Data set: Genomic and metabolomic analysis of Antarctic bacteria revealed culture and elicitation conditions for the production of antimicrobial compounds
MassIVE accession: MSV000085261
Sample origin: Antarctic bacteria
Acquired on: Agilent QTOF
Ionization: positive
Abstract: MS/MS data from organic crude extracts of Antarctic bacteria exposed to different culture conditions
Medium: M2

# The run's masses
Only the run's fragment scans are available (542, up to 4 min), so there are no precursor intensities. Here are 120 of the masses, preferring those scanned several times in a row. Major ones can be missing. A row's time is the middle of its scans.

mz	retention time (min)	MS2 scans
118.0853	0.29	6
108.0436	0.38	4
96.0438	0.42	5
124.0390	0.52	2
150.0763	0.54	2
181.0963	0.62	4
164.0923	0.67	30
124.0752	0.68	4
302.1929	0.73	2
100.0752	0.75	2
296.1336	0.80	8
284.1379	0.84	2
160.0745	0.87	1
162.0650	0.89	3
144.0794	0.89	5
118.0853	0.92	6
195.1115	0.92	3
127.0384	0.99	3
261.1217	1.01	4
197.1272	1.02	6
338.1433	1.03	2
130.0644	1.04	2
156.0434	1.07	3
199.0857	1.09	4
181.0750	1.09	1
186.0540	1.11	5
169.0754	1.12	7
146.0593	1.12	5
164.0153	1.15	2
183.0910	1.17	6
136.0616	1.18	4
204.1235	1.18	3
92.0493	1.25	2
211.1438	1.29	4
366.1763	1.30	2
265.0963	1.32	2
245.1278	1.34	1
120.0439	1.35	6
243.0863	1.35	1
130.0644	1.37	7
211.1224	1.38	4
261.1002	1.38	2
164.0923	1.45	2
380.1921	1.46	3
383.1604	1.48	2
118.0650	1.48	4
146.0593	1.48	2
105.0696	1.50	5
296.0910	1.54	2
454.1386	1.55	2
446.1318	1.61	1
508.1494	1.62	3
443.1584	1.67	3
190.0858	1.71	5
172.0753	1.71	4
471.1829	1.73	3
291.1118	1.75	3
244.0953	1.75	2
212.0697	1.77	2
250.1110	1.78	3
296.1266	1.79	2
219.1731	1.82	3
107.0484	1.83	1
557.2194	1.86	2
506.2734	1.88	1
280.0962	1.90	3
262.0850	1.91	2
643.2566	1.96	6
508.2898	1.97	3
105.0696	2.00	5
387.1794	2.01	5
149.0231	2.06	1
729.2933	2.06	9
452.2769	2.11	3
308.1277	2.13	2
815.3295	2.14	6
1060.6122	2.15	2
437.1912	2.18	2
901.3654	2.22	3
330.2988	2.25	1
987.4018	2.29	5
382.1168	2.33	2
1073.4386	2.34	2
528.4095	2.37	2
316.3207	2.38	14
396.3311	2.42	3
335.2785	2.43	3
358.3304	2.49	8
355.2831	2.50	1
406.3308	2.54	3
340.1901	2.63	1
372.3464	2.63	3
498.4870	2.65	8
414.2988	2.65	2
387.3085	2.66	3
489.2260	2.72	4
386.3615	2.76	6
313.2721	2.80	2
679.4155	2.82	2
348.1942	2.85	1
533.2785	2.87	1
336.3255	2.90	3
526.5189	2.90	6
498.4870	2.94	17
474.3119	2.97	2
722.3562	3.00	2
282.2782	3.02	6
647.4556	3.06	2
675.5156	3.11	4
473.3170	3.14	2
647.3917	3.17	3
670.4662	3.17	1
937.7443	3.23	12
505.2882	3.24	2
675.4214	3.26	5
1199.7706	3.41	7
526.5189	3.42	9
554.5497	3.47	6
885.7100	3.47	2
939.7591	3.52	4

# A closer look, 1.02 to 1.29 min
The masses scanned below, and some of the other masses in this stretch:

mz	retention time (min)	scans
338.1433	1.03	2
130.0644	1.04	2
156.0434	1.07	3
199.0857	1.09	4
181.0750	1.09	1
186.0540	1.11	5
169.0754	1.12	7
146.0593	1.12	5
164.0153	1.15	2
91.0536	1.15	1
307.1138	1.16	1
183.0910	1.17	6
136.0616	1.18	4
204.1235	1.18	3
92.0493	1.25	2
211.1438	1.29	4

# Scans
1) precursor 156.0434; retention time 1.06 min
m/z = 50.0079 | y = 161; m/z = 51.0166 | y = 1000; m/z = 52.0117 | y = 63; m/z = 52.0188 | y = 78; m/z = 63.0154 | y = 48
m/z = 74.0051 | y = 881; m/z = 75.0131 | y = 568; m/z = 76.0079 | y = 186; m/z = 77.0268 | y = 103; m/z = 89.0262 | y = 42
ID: Tentative composition C10H6NO+. This ion alone may not settle the call. Much of the strong signal is not assigned to this ion.

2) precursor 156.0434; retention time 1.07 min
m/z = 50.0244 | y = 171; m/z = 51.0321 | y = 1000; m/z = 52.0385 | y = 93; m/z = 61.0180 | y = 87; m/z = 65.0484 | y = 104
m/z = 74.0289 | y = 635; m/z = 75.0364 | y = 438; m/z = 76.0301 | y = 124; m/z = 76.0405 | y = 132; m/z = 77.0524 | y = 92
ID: Tentative composition C10H6NO+. This ion alone may not settle the call. Much of the strong signal is not assigned to this ion.

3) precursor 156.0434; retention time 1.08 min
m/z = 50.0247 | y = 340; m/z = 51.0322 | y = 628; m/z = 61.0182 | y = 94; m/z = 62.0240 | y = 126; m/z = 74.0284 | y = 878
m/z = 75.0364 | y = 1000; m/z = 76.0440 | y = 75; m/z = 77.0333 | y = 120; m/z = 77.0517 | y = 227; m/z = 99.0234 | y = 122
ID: Tentative composition C10H6NO+. This ion alone may not settle the call. Much of the strong signal is not assigned to this ion.

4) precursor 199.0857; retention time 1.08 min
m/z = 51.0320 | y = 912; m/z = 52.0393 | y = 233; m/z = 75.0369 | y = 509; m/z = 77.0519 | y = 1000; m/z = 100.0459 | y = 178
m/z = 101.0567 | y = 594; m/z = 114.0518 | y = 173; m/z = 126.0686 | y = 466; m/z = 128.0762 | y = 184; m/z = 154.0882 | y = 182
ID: The ion is C12H11N2O+. A better scan would help confirm this. Much of the strong signal is not assigned to this ion.

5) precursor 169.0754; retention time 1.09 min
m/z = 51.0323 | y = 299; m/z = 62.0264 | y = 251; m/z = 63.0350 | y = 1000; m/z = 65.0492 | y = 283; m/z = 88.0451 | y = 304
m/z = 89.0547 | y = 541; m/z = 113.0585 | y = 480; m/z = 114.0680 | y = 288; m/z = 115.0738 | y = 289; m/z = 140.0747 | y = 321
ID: The ion is C11H9N2+. A better scan would help confirm this. Much of the strong signal is not assigned to this ion.

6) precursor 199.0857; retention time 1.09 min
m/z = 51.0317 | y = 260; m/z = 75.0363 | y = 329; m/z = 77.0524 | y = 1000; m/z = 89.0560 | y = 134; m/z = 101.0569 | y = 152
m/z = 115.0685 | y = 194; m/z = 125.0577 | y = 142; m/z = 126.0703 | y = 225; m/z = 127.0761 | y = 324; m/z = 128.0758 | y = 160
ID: The ion is C12H11N2O+. A better scan would help confirm this. Much of the strong signal is not assigned to this ion.

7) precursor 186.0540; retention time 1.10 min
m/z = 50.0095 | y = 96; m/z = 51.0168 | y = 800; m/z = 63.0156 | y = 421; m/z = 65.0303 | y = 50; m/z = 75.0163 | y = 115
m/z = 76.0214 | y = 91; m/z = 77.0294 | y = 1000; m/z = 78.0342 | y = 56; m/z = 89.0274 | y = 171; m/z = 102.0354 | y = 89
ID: Tentative composition C11H8NO2+. This ion alone may not settle the call. Much of the strong signal is not assigned to this ion.

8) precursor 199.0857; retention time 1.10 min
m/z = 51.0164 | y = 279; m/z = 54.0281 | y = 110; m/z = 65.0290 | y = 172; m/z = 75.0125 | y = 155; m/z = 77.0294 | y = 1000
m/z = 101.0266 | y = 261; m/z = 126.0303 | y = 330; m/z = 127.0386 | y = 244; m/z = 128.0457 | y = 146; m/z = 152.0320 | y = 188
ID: The ion is C12H11N2O+. A better scan would help confirm this. Much of the strong signal is not assigned to this ion.

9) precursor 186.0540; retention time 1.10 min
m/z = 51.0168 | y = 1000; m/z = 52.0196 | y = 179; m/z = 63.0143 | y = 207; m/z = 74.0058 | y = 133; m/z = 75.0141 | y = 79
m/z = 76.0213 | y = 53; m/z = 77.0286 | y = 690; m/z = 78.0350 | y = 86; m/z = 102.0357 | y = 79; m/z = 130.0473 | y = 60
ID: Tentative composition C11H8NO2+. This ion alone may not settle the call. Much of the strong signal is not assigned to this ion.

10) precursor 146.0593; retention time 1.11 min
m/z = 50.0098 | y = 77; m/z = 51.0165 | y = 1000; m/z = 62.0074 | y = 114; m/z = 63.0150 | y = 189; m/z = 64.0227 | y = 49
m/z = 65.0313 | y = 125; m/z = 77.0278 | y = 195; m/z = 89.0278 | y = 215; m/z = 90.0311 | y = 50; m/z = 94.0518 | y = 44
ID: The ion is C9H8NO+. Much of the strong signal is not assigned to this ion.

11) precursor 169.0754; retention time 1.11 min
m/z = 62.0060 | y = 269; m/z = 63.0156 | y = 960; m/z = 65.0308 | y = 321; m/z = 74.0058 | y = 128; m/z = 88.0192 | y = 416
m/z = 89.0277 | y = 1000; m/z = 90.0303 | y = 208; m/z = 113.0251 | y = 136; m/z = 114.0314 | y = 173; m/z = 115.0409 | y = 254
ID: The ion is C11H9N2+. A better scan would help confirm this. Much of the strong signal is not assigned to this ion.

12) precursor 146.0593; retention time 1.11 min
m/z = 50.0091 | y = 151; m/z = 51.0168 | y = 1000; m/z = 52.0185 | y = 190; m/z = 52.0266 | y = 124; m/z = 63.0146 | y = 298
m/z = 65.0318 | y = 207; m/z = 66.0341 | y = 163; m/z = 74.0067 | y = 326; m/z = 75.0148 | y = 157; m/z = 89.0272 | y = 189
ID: The ion is C9H8NO+. Much of the strong signal is not assigned to this ion.

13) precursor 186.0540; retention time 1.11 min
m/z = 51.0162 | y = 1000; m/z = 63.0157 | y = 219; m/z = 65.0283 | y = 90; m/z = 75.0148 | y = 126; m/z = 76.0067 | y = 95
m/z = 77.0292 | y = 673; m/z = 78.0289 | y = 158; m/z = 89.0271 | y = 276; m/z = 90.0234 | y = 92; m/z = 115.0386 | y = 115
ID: Tentative composition C11H8NO2+. This ion alone may not settle the call. Much of the strong signal is not assigned to this ion.

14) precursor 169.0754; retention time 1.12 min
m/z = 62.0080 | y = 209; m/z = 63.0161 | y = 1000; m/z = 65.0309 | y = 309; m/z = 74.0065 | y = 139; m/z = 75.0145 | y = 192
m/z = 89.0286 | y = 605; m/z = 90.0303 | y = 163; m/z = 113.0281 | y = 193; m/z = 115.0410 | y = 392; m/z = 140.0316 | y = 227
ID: The ion is C11H9N2+. A better scan would help confirm this. Much of the strong signal is not assigned to this ion.

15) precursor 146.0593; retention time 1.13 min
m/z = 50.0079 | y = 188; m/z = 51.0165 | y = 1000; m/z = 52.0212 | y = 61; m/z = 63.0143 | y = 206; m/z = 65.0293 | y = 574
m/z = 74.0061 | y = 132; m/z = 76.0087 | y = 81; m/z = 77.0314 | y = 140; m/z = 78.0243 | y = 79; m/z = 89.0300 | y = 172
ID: The ion is C9H8NO+. Much of the strong signal is not assigned to this ion.

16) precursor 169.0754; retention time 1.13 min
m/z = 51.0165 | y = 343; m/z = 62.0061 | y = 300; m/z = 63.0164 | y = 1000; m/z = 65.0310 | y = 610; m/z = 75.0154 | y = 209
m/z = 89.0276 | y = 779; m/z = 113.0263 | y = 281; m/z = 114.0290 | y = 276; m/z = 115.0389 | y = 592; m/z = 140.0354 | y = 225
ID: The ion is C11H9N2+. A better scan would help confirm this. Much of the strong signal is not assigned to this ion.

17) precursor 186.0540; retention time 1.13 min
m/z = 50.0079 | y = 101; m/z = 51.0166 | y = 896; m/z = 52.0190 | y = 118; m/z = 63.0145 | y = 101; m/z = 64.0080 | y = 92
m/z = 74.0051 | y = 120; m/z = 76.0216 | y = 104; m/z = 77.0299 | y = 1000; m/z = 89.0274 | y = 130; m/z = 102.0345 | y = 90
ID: Tentative composition C11H8NO2+. This ion alone may not settle the call. Much of the strong signal is not assigned to this ion.

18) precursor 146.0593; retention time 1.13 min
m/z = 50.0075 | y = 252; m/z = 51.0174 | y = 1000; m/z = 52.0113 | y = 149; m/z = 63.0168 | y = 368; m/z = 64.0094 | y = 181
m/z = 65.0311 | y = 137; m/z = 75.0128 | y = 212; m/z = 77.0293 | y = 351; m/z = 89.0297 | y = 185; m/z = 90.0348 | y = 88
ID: The ion is C9H8NO+. Much of the strong signal is not assigned to this ion.

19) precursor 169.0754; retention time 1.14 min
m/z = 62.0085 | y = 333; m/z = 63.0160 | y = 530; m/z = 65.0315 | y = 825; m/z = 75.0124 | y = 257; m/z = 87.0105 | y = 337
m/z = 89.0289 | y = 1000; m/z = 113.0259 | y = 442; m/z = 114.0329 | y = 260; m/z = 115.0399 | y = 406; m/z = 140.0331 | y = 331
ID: The ion is C11H9N2+. A better scan would help confirm this. Much of the strong signal is not assigned to this ion.

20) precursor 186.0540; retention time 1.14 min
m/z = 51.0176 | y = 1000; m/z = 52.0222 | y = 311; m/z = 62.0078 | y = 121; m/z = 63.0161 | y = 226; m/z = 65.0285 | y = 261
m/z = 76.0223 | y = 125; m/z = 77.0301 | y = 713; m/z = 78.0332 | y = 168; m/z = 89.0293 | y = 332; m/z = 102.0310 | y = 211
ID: Tentative composition C11H8NO2+. This ion alone may not settle the call. Much of the strong signal is not assigned to this ion.

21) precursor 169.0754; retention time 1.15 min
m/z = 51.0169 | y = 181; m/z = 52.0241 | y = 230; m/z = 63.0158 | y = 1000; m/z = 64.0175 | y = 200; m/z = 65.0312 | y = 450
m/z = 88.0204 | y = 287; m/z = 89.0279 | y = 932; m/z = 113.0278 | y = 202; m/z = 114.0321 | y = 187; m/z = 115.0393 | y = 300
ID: The ion is C11H9N2+. A better scan would help confirm this. Much of the strong signal is not assigned to this ion.

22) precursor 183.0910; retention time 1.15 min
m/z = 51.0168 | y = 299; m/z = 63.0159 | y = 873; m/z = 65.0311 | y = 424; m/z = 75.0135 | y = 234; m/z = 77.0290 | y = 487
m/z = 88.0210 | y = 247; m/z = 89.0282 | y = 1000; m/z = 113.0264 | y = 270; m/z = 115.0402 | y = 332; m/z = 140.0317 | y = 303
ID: Tentative composition C12H11N2+. A better scan would help confirm this. Much of the strong signal is not assigned to this ion.

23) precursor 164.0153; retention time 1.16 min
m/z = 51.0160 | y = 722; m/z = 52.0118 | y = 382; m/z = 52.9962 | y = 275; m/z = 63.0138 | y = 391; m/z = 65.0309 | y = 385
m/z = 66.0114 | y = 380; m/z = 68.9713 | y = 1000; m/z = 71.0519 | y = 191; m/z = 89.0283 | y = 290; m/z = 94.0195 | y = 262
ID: Tentative composition C8H6NOS+. This ion alone may not settle the call. Much of the strong signal is not assigned to this ion.

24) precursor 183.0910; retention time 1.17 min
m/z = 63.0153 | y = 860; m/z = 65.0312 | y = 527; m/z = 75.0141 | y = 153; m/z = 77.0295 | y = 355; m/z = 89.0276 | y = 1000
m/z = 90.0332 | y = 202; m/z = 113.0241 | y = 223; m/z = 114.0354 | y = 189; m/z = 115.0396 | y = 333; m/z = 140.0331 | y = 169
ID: Tentative composition C12H11N2+. A better scan would help confirm this. Much of the strong signal is not assigned to this ion.

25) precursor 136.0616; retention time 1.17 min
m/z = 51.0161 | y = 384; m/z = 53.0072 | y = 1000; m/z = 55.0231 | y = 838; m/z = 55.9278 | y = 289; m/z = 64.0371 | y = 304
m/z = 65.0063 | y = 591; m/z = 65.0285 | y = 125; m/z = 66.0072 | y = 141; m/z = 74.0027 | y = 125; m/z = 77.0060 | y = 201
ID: Tentative composition C5H6N5+. Much of the strong signal is not assigned to this ion.

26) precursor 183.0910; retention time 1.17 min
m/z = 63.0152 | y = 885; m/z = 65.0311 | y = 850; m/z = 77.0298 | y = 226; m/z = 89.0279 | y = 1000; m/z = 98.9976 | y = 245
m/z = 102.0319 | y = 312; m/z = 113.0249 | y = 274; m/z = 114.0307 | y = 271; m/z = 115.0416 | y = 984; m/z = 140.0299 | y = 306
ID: Tentative composition C12H11N2+. A better scan would help confirm this. Much of the strong signal is not assigned to this ion.

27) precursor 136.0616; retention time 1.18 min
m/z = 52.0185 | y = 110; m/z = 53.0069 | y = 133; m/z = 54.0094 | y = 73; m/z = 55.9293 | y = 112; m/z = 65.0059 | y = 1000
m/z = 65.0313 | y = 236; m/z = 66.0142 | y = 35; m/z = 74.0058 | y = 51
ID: Tentative composition C5H6N5+. A better scan would help confirm this. Much of the strong signal is not assigned to this ion.

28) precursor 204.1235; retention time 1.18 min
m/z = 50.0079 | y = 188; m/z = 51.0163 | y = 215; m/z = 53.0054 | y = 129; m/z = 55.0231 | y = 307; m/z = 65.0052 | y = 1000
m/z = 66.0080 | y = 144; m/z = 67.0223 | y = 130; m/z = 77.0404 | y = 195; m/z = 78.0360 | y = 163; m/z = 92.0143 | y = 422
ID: Tentative composition C10H14N5+. A better scan would help confirm this. Much of the strong signal is not assigned to this ion.

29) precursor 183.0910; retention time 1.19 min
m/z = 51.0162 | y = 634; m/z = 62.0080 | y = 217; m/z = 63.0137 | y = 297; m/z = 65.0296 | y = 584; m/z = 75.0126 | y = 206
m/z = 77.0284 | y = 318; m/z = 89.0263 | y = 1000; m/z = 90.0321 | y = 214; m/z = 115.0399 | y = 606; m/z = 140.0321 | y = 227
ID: The ion is C12H11N2+. A better scan would help confirm this. Much of the strong signal is not assigned to this ion.

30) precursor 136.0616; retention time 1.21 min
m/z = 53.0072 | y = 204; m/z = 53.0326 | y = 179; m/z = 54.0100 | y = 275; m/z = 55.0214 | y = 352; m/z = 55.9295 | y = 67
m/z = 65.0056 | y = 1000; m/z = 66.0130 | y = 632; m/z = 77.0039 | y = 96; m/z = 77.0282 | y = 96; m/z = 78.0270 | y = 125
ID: Tentative composition C5H6N5+. A better scan would help confirm this. Much of the strong signal is not assigned to this ion.

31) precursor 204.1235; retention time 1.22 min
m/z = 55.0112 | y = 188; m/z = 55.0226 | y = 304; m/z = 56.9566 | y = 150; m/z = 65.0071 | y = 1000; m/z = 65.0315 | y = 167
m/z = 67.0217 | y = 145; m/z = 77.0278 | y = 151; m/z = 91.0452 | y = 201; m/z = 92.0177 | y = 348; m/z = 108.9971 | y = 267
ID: Tentative composition C10H14N5+. A better scan would help confirm this. Much of the strong signal is not assigned to this ion.

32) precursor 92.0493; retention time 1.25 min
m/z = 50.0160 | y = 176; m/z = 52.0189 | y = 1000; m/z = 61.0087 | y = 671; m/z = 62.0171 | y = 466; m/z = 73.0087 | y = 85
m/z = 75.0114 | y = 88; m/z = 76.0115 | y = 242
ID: Likely formula C6H5N ([M+H]+, ion C6H6N+).
Peak formulas, by exact mass:
- 52.0189: C3H2N+ (loss of C3H4)

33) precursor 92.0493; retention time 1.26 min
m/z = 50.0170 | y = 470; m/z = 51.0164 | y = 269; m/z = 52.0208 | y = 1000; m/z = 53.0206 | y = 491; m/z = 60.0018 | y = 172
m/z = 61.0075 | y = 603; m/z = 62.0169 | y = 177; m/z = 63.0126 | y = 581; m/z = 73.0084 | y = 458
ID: The ion is C6H6N+. A better scan would help confirm this. Much of the strong signal is not assigned to this ion.

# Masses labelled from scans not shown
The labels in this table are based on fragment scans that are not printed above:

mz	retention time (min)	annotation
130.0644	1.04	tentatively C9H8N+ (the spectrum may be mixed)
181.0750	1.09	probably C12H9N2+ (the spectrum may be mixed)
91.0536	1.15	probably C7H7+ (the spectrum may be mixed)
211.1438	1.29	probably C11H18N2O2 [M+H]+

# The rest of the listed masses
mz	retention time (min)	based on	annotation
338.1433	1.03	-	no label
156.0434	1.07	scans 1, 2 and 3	tentatively C10H6NO+ (the spectrum may be mixed)
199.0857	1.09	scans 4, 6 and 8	probably C12H11N2O+ (the spectrum may be mixed)
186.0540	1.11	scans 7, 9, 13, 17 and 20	tentatively C11H8NO2+ (the spectrum may be mixed)
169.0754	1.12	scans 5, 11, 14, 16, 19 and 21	probably C11H9N2+ (the spectrum may be mixed)
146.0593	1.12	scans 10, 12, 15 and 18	probably C9H8NO+ (the spectrum may be mixed)
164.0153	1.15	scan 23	tentatively C8H6NOS+ (the spectrum may be mixed)
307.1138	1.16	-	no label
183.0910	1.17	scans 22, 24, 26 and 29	tentatively C12H11N2+ (the spectrum may be mixed)
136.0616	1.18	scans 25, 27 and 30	tentatively C5H6N5+ (the spectrum may be mixed)
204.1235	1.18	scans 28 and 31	tentatively C10H14N5+ (the spectrum may be mixed)
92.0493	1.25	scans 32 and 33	probably C6H5N [M+H]+